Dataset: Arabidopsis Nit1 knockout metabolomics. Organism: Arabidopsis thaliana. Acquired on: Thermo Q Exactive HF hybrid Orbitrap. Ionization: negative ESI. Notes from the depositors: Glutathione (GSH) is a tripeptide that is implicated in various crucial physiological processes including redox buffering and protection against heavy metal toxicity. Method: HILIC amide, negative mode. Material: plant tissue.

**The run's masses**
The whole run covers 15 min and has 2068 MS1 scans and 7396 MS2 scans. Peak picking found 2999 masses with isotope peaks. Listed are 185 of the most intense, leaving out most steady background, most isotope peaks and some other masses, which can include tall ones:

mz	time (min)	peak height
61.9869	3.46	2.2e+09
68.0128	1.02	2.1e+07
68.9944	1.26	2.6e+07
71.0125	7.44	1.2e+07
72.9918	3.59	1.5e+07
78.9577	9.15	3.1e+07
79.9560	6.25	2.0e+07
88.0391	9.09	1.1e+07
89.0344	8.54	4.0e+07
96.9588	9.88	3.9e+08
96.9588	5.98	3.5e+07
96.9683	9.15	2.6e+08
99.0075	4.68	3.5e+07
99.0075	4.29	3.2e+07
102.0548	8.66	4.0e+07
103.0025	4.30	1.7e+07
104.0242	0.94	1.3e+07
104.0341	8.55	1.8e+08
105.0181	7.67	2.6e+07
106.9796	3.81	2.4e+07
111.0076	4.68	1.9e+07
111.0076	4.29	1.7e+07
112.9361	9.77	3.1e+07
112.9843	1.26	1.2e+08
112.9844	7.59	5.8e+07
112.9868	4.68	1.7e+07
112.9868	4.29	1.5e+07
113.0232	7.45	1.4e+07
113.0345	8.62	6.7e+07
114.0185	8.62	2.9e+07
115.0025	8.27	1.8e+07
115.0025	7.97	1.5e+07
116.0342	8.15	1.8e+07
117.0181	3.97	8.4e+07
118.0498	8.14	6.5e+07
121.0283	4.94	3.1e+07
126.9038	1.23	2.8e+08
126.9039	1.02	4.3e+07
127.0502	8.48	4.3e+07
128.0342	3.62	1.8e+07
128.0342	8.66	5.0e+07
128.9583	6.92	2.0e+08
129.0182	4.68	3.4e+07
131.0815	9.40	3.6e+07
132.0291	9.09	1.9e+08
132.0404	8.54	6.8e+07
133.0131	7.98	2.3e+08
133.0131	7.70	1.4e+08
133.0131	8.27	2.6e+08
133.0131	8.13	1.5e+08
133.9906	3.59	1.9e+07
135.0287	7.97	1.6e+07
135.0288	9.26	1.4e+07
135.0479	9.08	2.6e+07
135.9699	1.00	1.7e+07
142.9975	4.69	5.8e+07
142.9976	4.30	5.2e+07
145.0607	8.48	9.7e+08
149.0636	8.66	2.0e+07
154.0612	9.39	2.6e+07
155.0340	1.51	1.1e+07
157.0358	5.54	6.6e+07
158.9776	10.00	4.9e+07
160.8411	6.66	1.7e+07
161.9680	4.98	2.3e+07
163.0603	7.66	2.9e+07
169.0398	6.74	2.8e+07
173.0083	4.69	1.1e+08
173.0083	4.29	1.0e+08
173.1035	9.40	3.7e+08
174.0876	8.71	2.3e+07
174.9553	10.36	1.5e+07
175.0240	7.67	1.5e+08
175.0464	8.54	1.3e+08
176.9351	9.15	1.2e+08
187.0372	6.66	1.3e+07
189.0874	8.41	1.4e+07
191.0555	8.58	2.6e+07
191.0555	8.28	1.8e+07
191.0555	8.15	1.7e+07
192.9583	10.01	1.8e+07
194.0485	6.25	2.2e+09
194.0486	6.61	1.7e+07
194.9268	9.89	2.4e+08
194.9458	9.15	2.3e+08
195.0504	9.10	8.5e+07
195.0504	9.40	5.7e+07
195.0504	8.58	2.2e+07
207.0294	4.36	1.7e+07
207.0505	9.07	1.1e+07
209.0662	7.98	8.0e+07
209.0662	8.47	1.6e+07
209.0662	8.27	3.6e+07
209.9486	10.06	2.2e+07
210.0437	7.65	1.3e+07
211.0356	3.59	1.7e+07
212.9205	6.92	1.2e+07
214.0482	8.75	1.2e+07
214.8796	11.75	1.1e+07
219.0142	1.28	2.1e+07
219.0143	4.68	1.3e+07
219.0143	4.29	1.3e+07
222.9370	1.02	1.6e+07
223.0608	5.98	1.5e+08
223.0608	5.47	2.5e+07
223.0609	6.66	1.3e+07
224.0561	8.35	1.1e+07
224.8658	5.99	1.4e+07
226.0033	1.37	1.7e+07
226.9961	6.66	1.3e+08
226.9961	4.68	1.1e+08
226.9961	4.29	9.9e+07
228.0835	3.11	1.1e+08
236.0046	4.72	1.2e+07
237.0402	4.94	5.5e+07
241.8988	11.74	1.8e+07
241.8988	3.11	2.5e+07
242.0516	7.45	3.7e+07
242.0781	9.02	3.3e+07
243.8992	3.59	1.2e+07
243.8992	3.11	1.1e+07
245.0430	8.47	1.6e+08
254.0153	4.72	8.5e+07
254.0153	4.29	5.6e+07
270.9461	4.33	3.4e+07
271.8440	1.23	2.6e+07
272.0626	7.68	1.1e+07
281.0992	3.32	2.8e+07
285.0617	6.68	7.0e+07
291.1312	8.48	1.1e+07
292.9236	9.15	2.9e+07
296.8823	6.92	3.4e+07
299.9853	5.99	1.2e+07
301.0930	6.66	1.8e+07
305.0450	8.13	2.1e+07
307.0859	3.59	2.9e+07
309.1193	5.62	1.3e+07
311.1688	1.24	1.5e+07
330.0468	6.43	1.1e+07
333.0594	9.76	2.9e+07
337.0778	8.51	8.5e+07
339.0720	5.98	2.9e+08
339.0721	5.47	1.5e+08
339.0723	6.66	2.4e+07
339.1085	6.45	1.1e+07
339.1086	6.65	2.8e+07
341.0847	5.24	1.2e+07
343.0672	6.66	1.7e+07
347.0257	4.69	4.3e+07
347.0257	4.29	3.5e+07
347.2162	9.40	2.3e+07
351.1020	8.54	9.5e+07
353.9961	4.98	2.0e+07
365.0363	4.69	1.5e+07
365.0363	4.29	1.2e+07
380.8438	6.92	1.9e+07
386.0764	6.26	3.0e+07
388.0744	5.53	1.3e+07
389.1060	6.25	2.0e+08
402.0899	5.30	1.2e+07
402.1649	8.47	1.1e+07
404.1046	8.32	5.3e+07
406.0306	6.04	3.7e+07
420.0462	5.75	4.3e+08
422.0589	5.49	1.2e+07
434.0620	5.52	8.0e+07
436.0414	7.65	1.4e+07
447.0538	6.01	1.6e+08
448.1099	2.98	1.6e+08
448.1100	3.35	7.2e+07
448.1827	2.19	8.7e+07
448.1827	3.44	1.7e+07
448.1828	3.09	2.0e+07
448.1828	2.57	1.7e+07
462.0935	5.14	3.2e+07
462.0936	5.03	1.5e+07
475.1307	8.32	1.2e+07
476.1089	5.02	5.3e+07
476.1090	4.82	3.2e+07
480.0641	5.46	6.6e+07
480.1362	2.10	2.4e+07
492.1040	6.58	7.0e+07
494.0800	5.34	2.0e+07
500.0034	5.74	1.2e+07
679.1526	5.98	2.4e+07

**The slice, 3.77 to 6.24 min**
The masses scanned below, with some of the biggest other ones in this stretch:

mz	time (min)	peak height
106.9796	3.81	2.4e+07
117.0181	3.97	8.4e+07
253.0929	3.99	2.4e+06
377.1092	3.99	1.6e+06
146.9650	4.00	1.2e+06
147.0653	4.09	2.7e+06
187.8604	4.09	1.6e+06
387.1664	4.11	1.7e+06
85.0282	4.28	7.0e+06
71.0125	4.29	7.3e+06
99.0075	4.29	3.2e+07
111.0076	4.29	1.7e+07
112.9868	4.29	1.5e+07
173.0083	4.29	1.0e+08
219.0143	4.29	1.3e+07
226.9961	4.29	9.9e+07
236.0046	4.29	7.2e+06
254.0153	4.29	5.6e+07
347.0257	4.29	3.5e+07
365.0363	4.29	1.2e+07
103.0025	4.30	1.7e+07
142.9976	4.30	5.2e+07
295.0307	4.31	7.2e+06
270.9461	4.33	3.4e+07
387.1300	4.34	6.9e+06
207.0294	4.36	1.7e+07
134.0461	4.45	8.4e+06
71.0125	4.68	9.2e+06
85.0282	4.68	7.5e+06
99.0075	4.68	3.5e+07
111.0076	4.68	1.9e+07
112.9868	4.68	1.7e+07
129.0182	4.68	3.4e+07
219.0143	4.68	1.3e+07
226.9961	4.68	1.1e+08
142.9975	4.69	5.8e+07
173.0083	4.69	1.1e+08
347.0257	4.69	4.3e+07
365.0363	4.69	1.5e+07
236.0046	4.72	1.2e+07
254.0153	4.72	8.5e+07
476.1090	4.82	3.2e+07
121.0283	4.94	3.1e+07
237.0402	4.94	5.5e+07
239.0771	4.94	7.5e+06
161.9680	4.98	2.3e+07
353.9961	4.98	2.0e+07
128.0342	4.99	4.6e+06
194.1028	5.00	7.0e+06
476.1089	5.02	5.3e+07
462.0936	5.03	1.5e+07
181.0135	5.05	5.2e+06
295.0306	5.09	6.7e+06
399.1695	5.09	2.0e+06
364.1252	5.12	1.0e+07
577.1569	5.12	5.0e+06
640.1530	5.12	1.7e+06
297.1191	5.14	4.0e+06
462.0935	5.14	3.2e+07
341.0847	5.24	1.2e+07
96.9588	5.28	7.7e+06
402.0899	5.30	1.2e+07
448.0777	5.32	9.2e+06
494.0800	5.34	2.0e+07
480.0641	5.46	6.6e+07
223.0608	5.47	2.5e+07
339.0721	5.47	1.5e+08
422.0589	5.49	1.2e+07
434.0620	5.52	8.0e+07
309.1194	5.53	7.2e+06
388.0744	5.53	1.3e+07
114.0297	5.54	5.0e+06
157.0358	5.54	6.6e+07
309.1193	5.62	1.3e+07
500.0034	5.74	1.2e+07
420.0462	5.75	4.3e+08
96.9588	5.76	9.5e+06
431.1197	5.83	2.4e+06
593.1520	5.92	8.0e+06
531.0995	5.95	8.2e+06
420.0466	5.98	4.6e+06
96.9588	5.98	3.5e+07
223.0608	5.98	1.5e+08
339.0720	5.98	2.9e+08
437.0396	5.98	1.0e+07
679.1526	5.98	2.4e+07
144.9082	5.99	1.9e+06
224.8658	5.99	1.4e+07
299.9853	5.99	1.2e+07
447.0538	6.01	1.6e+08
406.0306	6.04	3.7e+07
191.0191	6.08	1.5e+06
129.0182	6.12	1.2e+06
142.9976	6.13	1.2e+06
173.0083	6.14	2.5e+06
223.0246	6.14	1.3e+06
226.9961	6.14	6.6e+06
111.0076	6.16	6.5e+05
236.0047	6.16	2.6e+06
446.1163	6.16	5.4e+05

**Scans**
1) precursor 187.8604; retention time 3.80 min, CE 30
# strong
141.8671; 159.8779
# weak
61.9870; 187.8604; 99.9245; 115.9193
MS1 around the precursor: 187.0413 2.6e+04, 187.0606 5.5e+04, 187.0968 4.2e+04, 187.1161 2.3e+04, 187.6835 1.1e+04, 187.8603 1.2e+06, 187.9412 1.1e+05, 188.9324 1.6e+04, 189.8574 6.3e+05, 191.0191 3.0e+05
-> Likely inorganic or metal-containing ion.

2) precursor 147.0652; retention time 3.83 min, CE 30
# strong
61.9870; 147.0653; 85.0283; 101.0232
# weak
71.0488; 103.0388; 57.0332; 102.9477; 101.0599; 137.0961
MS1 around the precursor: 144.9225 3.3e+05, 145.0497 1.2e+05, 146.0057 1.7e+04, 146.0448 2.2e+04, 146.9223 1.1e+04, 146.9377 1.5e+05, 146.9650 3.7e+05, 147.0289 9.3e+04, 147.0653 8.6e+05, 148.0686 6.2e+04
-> Ion formula C6H11O4-; adduct and structure open.
Peaks: 57.0332 C3H5O- (C3H6O3 lost); 71.0488 C4H7O- (C2H4O3 lost); 85.0283 C4H5O2- (C2H6O2 lost); 101.0232 C4H5O3- (C2H6O lost); 101.0599 C5H9O2- (CH2O2 lost); 103.0388 C4H7O3- (C2H4O lost); 147.0653 C6H11O4- (precursor)

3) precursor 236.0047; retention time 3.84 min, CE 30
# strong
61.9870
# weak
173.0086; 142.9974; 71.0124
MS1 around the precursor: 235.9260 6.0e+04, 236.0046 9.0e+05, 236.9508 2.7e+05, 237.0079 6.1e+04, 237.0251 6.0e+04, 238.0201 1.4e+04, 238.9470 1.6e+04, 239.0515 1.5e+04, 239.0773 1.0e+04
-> Ranked ion formulas (unconfirmed): C6H6NO9-, score 0.63; C7H10NO4S2-, score 0.36. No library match.

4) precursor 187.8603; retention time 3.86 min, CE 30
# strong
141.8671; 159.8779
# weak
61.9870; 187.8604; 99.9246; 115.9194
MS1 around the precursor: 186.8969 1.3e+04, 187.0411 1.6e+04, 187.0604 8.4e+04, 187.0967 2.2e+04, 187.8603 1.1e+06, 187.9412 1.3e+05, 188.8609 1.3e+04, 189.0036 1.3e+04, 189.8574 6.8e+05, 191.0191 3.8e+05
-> Likely inorganic or metal-containing ion.

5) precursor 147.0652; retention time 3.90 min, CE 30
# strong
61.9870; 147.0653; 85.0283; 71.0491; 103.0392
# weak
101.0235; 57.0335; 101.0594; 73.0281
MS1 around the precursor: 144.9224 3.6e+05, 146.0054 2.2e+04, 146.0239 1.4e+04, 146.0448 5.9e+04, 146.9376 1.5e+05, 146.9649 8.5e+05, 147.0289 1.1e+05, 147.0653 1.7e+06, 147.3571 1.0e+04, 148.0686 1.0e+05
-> Ion formula C6H11O4-; adduct and structure open.
Peaks: 57.0335 C3H5O- (C3H6O3 lost); 71.0491 C4H7O- (C2H4O3 lost); 85.0283 C4H5O2- (C2H6O2 lost); 101.0235 C4H5O3- (C2H6O lost); 101.0594 C5H9O2- (CH2O2 lost); 103.0392 C4H7O3- (C2H4O lost); 147.0653 C6H11O4- (precursor)

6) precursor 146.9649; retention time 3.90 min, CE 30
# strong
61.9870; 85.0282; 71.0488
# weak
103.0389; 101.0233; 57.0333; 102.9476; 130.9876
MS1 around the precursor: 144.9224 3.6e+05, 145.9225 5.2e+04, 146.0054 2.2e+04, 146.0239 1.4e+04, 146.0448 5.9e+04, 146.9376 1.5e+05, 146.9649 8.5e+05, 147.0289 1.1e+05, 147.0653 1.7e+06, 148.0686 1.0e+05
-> Likely inorganic or metal-containing ion. A better scan would help confirm this. The spectrum may be mixed.

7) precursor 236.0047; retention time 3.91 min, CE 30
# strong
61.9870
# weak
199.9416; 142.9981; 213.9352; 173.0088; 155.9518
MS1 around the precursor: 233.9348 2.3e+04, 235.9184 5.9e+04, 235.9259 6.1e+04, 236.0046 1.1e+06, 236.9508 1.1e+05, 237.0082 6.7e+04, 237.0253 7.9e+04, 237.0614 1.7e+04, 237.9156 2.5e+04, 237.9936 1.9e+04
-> Ranked ion formulas (unconfirmed): C6H6NO9-, score 0.71; C7H10NO4S2-, score 0.28. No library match.

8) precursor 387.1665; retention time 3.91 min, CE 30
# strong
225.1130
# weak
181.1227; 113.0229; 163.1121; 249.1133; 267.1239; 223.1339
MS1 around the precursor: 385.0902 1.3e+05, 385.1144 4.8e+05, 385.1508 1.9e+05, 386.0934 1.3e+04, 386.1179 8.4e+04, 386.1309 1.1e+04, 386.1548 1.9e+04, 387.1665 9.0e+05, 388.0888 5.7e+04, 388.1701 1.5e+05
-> Likely formula C18H28O9 ([M-H]-, ion C18H27O9-).

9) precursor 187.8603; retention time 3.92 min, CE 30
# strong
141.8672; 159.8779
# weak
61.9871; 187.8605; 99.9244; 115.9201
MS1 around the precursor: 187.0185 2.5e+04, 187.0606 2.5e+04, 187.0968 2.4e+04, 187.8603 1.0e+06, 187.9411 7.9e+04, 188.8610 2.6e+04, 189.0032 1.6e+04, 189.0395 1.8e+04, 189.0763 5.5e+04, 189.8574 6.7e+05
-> Likely inorganic or metal-containing ion.

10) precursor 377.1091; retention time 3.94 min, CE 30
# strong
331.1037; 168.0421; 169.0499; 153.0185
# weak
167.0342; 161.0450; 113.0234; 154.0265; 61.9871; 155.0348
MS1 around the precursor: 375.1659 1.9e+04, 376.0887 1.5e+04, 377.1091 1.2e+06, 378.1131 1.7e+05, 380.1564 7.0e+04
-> Ion formula C15H21O11-; adduct and structure open. Class: Organooxygen compounds.
Peaks: 113.0234 C5H5O3-; 153.0185 C7H5O4-; 161.0450 C6H9O5-; 167.0342 C8H7O4-; 169.0499 C8H9O4-

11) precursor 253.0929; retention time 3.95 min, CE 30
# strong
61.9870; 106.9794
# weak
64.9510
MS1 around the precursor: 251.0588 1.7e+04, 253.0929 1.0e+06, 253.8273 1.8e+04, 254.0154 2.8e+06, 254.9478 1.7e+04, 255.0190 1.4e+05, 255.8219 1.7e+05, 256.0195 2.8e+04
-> Tentative composition C9H17O8-. A better scan would help confirm this. Much of the strong signal is not assigned to this ion.

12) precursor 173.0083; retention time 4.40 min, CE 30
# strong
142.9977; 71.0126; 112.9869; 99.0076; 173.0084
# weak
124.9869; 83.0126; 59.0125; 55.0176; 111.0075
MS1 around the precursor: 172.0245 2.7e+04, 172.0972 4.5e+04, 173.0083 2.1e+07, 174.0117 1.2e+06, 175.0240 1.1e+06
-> Neutral formula C6H6O6 ([M-H]-); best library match Dehydroascorbic acid, SMILES O=C1C(=O)OC(C(O)CO)C1=O.
Peaks: 55.0176 C3H3O- (C3H2O5 lost); 59.0125 C2H3O2- acetate or sugar cross-ring ion; 71.0126 C3H3O2- (C3H2O4 lost); 83.0126 C4H3O2- (C2H2O4 lost); 99.0076 C4H3O3- (C2H2O3 lost); 111.0075 C5H3O3- (CH2O3 lost); 112.9869 C4HO4- from *C1OC(=O)C(=O)C1=O; 142.9977 C5H3O5- (CH2O lost); 173.0084 C6H5O6- (precursor)

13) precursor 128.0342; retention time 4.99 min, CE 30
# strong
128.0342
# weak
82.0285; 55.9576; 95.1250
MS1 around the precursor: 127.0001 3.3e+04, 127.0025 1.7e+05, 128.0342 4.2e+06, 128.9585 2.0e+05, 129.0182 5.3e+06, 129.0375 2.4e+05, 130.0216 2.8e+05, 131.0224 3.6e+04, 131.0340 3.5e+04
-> Tentative composition C5H6NO3-. A better scan would help confirm this.

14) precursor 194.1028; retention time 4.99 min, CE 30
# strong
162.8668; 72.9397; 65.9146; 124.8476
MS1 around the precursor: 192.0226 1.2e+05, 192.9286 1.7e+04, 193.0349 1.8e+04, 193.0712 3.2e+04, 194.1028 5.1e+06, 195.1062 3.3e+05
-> Tentative composition C7H16NO5-.

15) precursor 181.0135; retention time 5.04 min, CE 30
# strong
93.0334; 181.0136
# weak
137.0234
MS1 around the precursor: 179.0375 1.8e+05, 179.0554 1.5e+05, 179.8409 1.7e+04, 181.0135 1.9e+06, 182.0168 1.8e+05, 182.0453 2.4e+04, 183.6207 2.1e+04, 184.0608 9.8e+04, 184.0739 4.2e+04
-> Likely formula C8H6O5 ([M-H]-, ion C8H5O5-).
Peaks: 93.0334 C6H5O- (C2O4 lost); 137.0234 C7H5O3- (CO2 lost); 181.0136 C8H5O5- (precursor)
Possible structures for C8H6O5 [M-H]- (probability): 2-hydroxyisophthalic acid, O=C(O)c1cccc(C(=O)O)c1O (22%); 4-Hydroxyisophthalic acid, O=C(O)c1ccc(O)c(C(=O)O)c1 (8%); 5-Hydroxyisophthalic acid, O=C(O)c1cc(O)cc(C(=O)O)c1 (7%); 3-Hydroxyphthalic acid, O=C(O)c1cccc(O)c1C(=O)O (6%); 2-Hydroxyterephthalic acid, O=C(O)c1ccc(C(=O)O)c(O)c1 (5%); not listed (52%)

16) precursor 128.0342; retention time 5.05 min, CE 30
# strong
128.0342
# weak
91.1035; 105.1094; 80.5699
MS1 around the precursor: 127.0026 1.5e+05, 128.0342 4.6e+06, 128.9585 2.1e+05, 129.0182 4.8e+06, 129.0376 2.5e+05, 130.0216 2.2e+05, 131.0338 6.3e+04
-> Tentative composition C5H6NO3-. A better scan would help confirm this.

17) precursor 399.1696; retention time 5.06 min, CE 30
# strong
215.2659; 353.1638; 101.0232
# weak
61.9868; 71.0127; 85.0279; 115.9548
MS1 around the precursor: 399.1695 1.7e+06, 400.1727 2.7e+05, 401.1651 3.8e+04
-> By mass alone: 101.0232 C4H5O3-, 71.0127 C3H3O2-. Formula: undetermined. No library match.

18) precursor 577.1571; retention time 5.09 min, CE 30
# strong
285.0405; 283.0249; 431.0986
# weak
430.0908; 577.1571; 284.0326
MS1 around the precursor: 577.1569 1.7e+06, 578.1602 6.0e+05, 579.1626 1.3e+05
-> Likely Kaempferitrin, CC1OC(Oc2cc(O)c3c(=O)c(OC4OC(C)C(O)C(O)C4O)c(-c4ccc(O)cc4)oc3c2)C(O)C(O)C1O or a close isomer (C27H30O14, [M-H]-).

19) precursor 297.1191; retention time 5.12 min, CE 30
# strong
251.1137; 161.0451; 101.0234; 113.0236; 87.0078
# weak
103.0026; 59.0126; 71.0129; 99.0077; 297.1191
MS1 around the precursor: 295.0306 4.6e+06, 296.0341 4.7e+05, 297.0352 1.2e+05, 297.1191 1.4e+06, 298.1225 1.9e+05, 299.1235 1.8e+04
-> Ion formula C11H21O9-; adduct and structure open.
Peaks: 59.0126 C2H3O2-; 71.0129 C3H3O2-; 87.0078 C3H3O3-; 99.0077 C4H3O3-; 101.0234 C4H5O3- (C7H16O6 lost); 103.0026 C3H3O4- (C8H18O5 lost); 113.0236 C5H5O3-; 161.0451 C6H9O5- (C5H12O4 lost); 297.1191 C11H21O9- (precursor)

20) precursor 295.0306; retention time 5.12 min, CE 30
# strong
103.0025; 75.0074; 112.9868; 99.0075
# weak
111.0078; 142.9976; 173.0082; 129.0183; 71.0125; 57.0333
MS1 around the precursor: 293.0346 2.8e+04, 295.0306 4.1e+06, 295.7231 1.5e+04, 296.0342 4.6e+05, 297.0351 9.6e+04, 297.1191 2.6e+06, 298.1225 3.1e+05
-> Likely formula C9H12O11 ([M-H]-, ion C9H11O11-).
Peaks: 57.0333 C3H5O-; 71.0125 C3H3O2-; 75.0074 C2H3O3-; 99.0075 C4H3O3- (C5H8O8 lost); 103.0025 C3H3O4- (C6H8O7 lost); 111.0078 C5H3O3- (C4H8O8 lost); 112.9868 C4HO4- (C5H10O7 lost); 129.0183 C5H5O4- (C4H6O7 lost); 142.9976 C5H3O5- (C4H8O6 lost); 173.0082 C6H5O6- (C3H6O5 lost)

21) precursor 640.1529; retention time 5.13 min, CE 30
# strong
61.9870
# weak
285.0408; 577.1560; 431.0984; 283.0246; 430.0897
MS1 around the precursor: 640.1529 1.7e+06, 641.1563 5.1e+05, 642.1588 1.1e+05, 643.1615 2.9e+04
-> Elutes with scan 18, and the two masses fit one molecule, C27H30O14, as [M-H]- there and [M+NO3]- here. From this scan alone: Ranked ion formulas (unconfirmed): C24H34NO17S-, score 0.53; C38H27NO7P-, score 0.29; C28H34NO12S2-, score 0.13. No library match.

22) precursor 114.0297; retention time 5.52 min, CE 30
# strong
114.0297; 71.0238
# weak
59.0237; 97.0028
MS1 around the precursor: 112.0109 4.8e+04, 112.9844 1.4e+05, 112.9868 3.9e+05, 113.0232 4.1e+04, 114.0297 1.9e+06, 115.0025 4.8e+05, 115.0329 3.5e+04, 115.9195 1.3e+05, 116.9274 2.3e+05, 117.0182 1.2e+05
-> Likely formula C3H5N3O2 ([M-H]-, ion C3H4N3O2-).
Peaks: 71.0238 C2H3N2O- (HNCO lost); 114.0297 C3H4N3O2- (precursor)
Possible structures for C3H5N3O2 [M-H]- (probability): 1-Aminohydantoin, NN1CC(=O)NC1=O (32%); not listed (68%)

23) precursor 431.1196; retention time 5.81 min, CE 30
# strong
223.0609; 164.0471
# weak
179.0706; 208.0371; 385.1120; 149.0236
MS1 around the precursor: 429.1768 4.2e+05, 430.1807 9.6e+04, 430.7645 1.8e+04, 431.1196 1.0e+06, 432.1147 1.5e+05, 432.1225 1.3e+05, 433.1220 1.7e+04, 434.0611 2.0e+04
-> Ion formula C18H23O12-; adduct and structure open. Class: Organooxygen compounds.
Peaks: 179.0706 C10H11O3-; 223.0609 C11H11O5-; 385.1120 C17H21O10- (CH2O2 lost)

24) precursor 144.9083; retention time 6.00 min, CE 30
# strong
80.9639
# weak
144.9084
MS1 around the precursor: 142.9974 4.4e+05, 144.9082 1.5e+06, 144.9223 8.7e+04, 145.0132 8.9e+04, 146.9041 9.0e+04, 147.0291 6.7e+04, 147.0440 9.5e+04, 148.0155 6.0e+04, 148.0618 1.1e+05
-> Likely inorganic or metal-containing ion.

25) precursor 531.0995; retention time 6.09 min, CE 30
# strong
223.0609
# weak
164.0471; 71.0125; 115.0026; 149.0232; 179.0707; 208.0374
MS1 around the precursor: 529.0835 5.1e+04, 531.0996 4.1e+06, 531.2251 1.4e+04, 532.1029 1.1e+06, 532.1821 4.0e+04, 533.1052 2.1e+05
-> By mass alone: 115.0026 C4H3O4-, 71.0125 C3H3O2-. Ranked ion formulas (unconfirmed): C22H27O11S2-, score 0.50. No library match.

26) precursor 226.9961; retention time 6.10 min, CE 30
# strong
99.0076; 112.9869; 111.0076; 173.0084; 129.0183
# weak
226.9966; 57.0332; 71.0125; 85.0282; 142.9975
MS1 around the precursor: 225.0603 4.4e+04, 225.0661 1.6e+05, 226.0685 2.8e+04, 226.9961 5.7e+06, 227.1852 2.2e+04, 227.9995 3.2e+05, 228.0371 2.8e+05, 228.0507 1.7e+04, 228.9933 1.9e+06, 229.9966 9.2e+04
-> Likely formula C6H9ClO7 ([M-H]-, ion C6H8ClO7-).
Peaks: 57.0332 C3H5O- (C3H3ClO6 lost); 71.0125 C3H3O2- (C3H5ClO5 lost); 85.0282 C4H5O2- (C2H3ClO5 lost); 99.0076 C4H3O3- (C2H5ClO4 lost); 111.0076 C5H3O3-; 112.9869 C4HO4-; 129.0183 C5H5O4- (CH3ClO3 lost); 142.9975 C5H3O5-; 173.0084 C6H5O6-; 226.9966 C6H8ClO7- (precursor)
Possible structures (probability): O=C1OC(C(O)CO)C2(O)OC12O as [M+Cl]- (8%); 5-[(1S)-1,2-dihydroxyethyl]-4-hydroperoxyoxolane-2,3-dione, O=C1OC(C(O)CO)C(OO)C1=O as [M+Cl]- (7%); 5-[(1S)-1,2-dihydroxyethyl]-3,3-dihydroxyoxolane-2,4-dione, O=C1OC(C(O)CO)C(=O)C1(O)O as [M+Cl]- (6%); O=C(O)C(O)C(O)C(Cl)C(O)C(=O)O as [M-H]- (in silico) (4%); not listed (75%)

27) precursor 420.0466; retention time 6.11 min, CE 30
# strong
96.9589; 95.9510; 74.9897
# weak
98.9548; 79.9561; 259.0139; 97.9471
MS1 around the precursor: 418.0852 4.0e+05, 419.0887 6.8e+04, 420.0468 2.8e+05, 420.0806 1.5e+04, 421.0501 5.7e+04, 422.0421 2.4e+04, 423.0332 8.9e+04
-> [M-H]- of C12H23NO9S3, probably 4-Methylthiobutyl glucosinolate, CSCCCCC(=NOS(=O)(=O)O)SC1OC(CO)C(O)C(O)C1O. Class: Organooxygen compounds.
Peaks: 74.9897 C2H3OS-; 96.9589 HO4S- hydrogen sulfate
Possible structures for C12H23NO9S3 [M-H]- (probability): 4-Methylthiobutyl glucosinolate, CSCCCCC(=NOS(=O)(=O)O)SC1OC(CO)C(O)C(O)C1O (84%); not listed (16%)

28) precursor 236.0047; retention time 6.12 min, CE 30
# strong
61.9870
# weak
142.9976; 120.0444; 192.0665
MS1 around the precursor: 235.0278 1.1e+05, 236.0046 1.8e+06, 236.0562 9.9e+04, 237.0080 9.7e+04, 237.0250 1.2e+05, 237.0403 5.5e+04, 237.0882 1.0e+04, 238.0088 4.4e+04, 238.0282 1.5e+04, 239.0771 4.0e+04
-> Ranked ion formulas (unconfirmed): C6H6NO9-, score 0.53; C7H10NO4S2-, score 0.47. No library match.

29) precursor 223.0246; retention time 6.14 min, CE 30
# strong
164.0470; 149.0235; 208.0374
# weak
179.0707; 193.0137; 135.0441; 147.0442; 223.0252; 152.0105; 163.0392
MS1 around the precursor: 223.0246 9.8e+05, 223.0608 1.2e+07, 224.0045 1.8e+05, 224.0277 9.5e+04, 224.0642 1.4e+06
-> Likely formula C10H8O6 ([M-H]-, ion C10H7O6-). Much of the strong signal is not assigned to this ion. The spectrum may be mixed.

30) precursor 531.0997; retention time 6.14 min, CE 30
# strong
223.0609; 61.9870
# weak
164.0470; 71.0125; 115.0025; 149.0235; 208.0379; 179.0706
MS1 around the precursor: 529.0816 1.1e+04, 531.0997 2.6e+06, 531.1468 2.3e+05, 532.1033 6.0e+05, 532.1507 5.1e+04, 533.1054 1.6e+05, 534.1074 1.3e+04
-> By mass alone: 115.0025 C4H3O4-, 71.0125 C3H3O2-. Formula: undetermined. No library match.

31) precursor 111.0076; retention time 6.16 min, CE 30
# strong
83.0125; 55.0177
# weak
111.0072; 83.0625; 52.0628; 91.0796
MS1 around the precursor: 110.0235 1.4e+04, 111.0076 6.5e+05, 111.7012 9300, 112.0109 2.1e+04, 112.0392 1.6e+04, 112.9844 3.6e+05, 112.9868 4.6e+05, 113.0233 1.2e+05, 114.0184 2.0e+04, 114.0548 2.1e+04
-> Mass differences fit CO to 83.0125. By mass alone: 55.0177 C3H3O-. Formula: undetermined. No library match.

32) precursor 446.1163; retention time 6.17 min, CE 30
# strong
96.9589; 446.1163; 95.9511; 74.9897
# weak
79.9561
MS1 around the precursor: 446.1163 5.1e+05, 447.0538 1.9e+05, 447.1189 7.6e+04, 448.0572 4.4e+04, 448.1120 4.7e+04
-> Ranked ion formulas (unconfirmed): C15H28NO10S2-, score 0.29. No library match.

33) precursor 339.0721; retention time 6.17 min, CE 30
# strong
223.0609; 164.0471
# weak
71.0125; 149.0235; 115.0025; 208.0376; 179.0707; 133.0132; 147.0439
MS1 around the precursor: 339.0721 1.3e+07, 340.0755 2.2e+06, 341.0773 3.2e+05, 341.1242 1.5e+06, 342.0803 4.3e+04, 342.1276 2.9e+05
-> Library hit: Sinapoyl malate; C15H16O9; [M-H]-; COc1cc(C=CC(=O)OC(CC(=O)O)C(=O)O)cc(OC)c1O. No standard was run, so an isomer is possible.
Peaks: 71.0125 C3H3O2-; 115.0025 C4H3O4- from *C(CC(=O)O)C(=O)O; 133.0132 C4H5O5- from *OC(CC(=O)O)C(=O)O; 147.0439 C9H7O2- (C6H8O7 lost); 149.0235 C8H5O3- (C7H10O6 lost); 179.0707 C10H11O3- from *C=Cc1cc(OC)c(O)c(OC)c1; 223.0609 C11H11O5- from *OC(=O)C=Cc1cc(OC)c(O)c(OC)c1

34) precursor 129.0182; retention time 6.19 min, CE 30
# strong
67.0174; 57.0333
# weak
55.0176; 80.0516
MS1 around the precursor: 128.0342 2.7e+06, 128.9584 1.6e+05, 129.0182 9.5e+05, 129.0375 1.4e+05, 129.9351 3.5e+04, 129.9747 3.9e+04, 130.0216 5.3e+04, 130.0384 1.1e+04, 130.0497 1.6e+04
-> Ion formula C5H5O4-; adduct and structure open.
Peaks: 55.0176 C3H3O- (C2H2O3 lost); 57.0333 C3H5O- (C2O3 lost); 67.0174 C4H3O- (CH2O3 lost)

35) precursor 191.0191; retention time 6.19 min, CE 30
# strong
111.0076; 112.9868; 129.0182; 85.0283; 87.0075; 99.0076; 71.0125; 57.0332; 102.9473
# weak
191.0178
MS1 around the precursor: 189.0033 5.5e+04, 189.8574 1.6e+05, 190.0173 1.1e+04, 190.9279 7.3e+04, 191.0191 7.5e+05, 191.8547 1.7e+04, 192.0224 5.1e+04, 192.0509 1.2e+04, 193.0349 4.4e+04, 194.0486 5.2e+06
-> Ion formula C6H7O7-; adduct and structure open.
Peaks: 57.0332 C3H5O- (C3H2O6 lost); 71.0125 C3H3O2- (C3H4O5 lost); 85.0283 C4H5O2- (C2H2O5 lost); 87.0075 C3H3O3- (C3H4O4 lost); 99.0076 C4H3O3- (C2H4O4 lost); 111.0076 C5H3O3- (CH4O4 lost); 112.9868 C4HO4- (C2H6O3 lost); 129.0182 C5H5O4- (CH2O3 lost); 191.0178 C6H7O7- (precursor)

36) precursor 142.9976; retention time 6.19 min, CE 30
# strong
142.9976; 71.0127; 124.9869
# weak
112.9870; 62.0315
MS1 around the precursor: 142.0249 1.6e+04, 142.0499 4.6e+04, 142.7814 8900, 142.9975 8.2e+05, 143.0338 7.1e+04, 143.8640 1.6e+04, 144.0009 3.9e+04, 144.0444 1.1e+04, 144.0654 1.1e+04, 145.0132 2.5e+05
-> Ion formula C5H3O5-; adduct and structure open.
Peaks: 71.0127 C3H3O2- (C2O3 lost); 112.9870 C4HO4- (CH2O lost); 142.9976 C5H3O5- (precursor)

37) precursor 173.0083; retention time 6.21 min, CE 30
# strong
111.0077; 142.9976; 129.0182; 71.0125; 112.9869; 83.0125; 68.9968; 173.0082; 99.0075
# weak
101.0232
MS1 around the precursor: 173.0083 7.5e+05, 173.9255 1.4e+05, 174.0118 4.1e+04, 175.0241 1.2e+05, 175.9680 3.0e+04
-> Ion formula C6H5O6-; adduct and structure open.
Peaks: 68.9968 C3HO2- (C3H4O4 lost); 71.0125 C3H3O2- (C3H2O4 lost); 83.0125 C4H3O2- (C2H2O4 lost); 99.0075 C4H3O3- (C2H2O3 lost); 101.0232 C4H5O3- (C2O3 lost); 111.0077 C5H3O3- (CH2O3 lost); 112.9869 C4HO4- (C2H4O2 lost); 129.0182 C5H5O4- (CO2 lost); 142.9976 C5H3O5- (CH2O lost); 173.0082 C6H5O6- (precursor)

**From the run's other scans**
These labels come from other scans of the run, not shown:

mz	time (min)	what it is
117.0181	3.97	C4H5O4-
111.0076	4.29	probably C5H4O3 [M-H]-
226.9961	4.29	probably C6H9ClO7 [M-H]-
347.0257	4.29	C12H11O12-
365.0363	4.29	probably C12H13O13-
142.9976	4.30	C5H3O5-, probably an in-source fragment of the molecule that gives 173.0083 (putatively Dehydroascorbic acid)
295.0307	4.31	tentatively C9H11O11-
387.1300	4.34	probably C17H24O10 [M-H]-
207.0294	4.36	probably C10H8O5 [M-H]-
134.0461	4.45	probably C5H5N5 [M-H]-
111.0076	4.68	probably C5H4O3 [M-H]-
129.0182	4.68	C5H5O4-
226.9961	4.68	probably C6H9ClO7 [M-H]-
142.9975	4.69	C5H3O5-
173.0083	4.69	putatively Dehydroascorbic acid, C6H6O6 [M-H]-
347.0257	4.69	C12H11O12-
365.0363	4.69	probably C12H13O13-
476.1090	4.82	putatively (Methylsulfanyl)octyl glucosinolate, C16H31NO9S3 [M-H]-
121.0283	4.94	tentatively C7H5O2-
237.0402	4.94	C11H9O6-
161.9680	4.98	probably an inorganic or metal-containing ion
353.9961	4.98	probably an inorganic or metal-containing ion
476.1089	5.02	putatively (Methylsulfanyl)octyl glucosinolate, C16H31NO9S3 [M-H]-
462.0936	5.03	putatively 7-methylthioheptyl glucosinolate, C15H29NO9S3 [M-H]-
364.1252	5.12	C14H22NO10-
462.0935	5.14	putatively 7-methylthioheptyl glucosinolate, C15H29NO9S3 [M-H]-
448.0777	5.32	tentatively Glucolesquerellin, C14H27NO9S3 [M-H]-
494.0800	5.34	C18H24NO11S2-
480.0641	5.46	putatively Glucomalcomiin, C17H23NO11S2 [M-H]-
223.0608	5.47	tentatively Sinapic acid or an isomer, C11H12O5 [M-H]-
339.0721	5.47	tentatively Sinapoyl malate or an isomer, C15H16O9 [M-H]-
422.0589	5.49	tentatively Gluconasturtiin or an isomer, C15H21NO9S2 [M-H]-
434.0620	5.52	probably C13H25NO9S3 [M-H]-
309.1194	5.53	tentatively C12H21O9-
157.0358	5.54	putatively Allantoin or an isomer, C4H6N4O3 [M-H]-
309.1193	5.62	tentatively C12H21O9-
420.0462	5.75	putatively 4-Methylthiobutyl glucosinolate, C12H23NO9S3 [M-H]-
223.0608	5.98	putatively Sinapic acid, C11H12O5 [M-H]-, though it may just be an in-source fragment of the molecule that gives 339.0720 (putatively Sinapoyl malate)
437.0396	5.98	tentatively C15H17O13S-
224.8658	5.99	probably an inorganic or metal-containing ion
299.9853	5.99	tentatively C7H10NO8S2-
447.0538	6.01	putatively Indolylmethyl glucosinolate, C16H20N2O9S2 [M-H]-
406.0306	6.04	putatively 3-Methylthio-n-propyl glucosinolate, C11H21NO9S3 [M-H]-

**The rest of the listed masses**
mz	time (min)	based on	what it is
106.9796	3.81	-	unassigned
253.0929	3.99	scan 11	tentatively C9H17O8- (the spectrum may be mixed)
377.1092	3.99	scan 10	C15H21O11-
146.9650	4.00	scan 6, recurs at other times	probably an inorganic or metal-containing ion (perhaps background, or a peak's tail)
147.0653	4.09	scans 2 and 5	C6H11O4-
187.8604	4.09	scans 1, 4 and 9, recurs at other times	probably an inorganic or metal-containing ion (perhaps background, or a peak's tail)
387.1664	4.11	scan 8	probably C18H28O9 [M-H]-
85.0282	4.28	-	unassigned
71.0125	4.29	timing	probably an in-source fragment of the molecule that gives 173.0083 (putatively Dehydroascorbic acid)
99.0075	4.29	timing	probably an in-source fragment of the molecule that gives 173.0083 (putatively Dehydroascorbic acid)
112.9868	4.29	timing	probably an in-source fragment of the molecule that gives 173.0083 (putatively Dehydroascorbic acid)
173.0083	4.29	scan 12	putatively Dehydroascorbic acid, C6H6O6 [M-H]-
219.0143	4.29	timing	probably [M+HCOO]- of the molecule that gives 173.0083 (putatively Dehydroascorbic acid)
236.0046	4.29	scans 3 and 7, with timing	probably [M+NO3]- of the molecule that gives 173.0083 (putatively Dehydroascorbic acid)
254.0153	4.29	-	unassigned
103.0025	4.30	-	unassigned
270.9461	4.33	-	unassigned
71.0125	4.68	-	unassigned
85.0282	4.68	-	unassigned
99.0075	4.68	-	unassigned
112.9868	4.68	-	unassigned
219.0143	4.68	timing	probably [M+HCOO]- of the molecule that gives 173.0083 (putatively Dehydroascorbic acid)
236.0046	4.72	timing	probably [M+NO3]- of the molecule that gives 173.0083 (putatively Dehydroascorbic acid)
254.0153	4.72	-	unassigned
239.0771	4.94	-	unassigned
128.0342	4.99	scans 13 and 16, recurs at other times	tentatively C5H6NO3- (perhaps background, or a peak's tail)
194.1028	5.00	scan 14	tentatively C7H16NO5-
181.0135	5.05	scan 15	probably C8H6O5 [M-H]-
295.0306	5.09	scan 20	probably C9H12O11 [M-H]-
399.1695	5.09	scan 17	unassigned
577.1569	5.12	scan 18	likely Kaempferitrin or an isomer, C27H30O14 [M-H]-
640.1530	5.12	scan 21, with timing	probably [M+NO3]- of the molecule that gives 577.1569 (likely Kaempferitrin or an isomer)
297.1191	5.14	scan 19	C11H21O9-
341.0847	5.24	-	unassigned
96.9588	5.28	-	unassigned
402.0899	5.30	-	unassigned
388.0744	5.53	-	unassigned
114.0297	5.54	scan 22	probably C3H5N3O2 [M-H]-
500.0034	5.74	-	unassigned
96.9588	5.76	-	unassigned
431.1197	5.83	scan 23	C18H23O12-
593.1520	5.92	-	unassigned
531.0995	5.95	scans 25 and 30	unassigned
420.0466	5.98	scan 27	likely 4-Methylthiobutyl glucosinolate, C12H23NO9S3 [M-H]-
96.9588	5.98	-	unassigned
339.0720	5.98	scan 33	putatively Sinapoyl malate, C15H16O9 [M-H]-
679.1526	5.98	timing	probably [2M-H]- of the molecule that gives 339.0720 (putatively Sinapoyl malate)
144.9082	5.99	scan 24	probably an inorganic or metal-containing ion
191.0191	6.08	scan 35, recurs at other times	C6H7O7- (perhaps background, or a peak's tail)
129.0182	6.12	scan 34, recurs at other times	C5H5O4- (perhaps background, or a peak's tail)
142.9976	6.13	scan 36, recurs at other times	C5H3O5- (perhaps background, or a peak's tail)
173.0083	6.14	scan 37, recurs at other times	C6H5O6- (perhaps background, or a peak's tail)
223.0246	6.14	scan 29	probably C10H8O6 [M-H]- (the spectrum may be mixed)
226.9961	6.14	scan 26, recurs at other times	probably C6H9ClO7 [M-H]- (perhaps background, or a peak's tail)
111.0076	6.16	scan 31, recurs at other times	unassigned (perhaps background, or a peak's tail)
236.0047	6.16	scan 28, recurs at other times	unassigned (perhaps background, or a peak's tail)
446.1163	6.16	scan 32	unassigned

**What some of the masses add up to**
- At 4.29 min, 7 masses probably come from one molecule, putatively Dehydroascorbic acid (C6H6O6): 173.0083 [M-H]-, 219.0143 [M+HCOO]-, 236.0046 [M+NO3]-, 71.0125 fragment, 99.0075 fragment, 112.9868 fragment and 142.9976 fragment.
- At 4.69 min, 3 masses probably come from one molecule, putatively Dehydroascorbic acid (C6H6O6): 173.0083 [M-H]-, 219.0143 [M+HCOO]- and 236.0046 [M+NO3]-.
- At 5.12 min, 2 masses probably come from one molecule, likely Kaempferitrin or an isomer (C27H30O14): 577.1569 [M-H]- and 640.1530 [M+NO3]-.
- At 5.98 min, 2 masses probably come from one molecule, putatively Sinapoyl malate (C15H16O9): 339.0720 [M-H]- and 679.1526 [2M-H]-.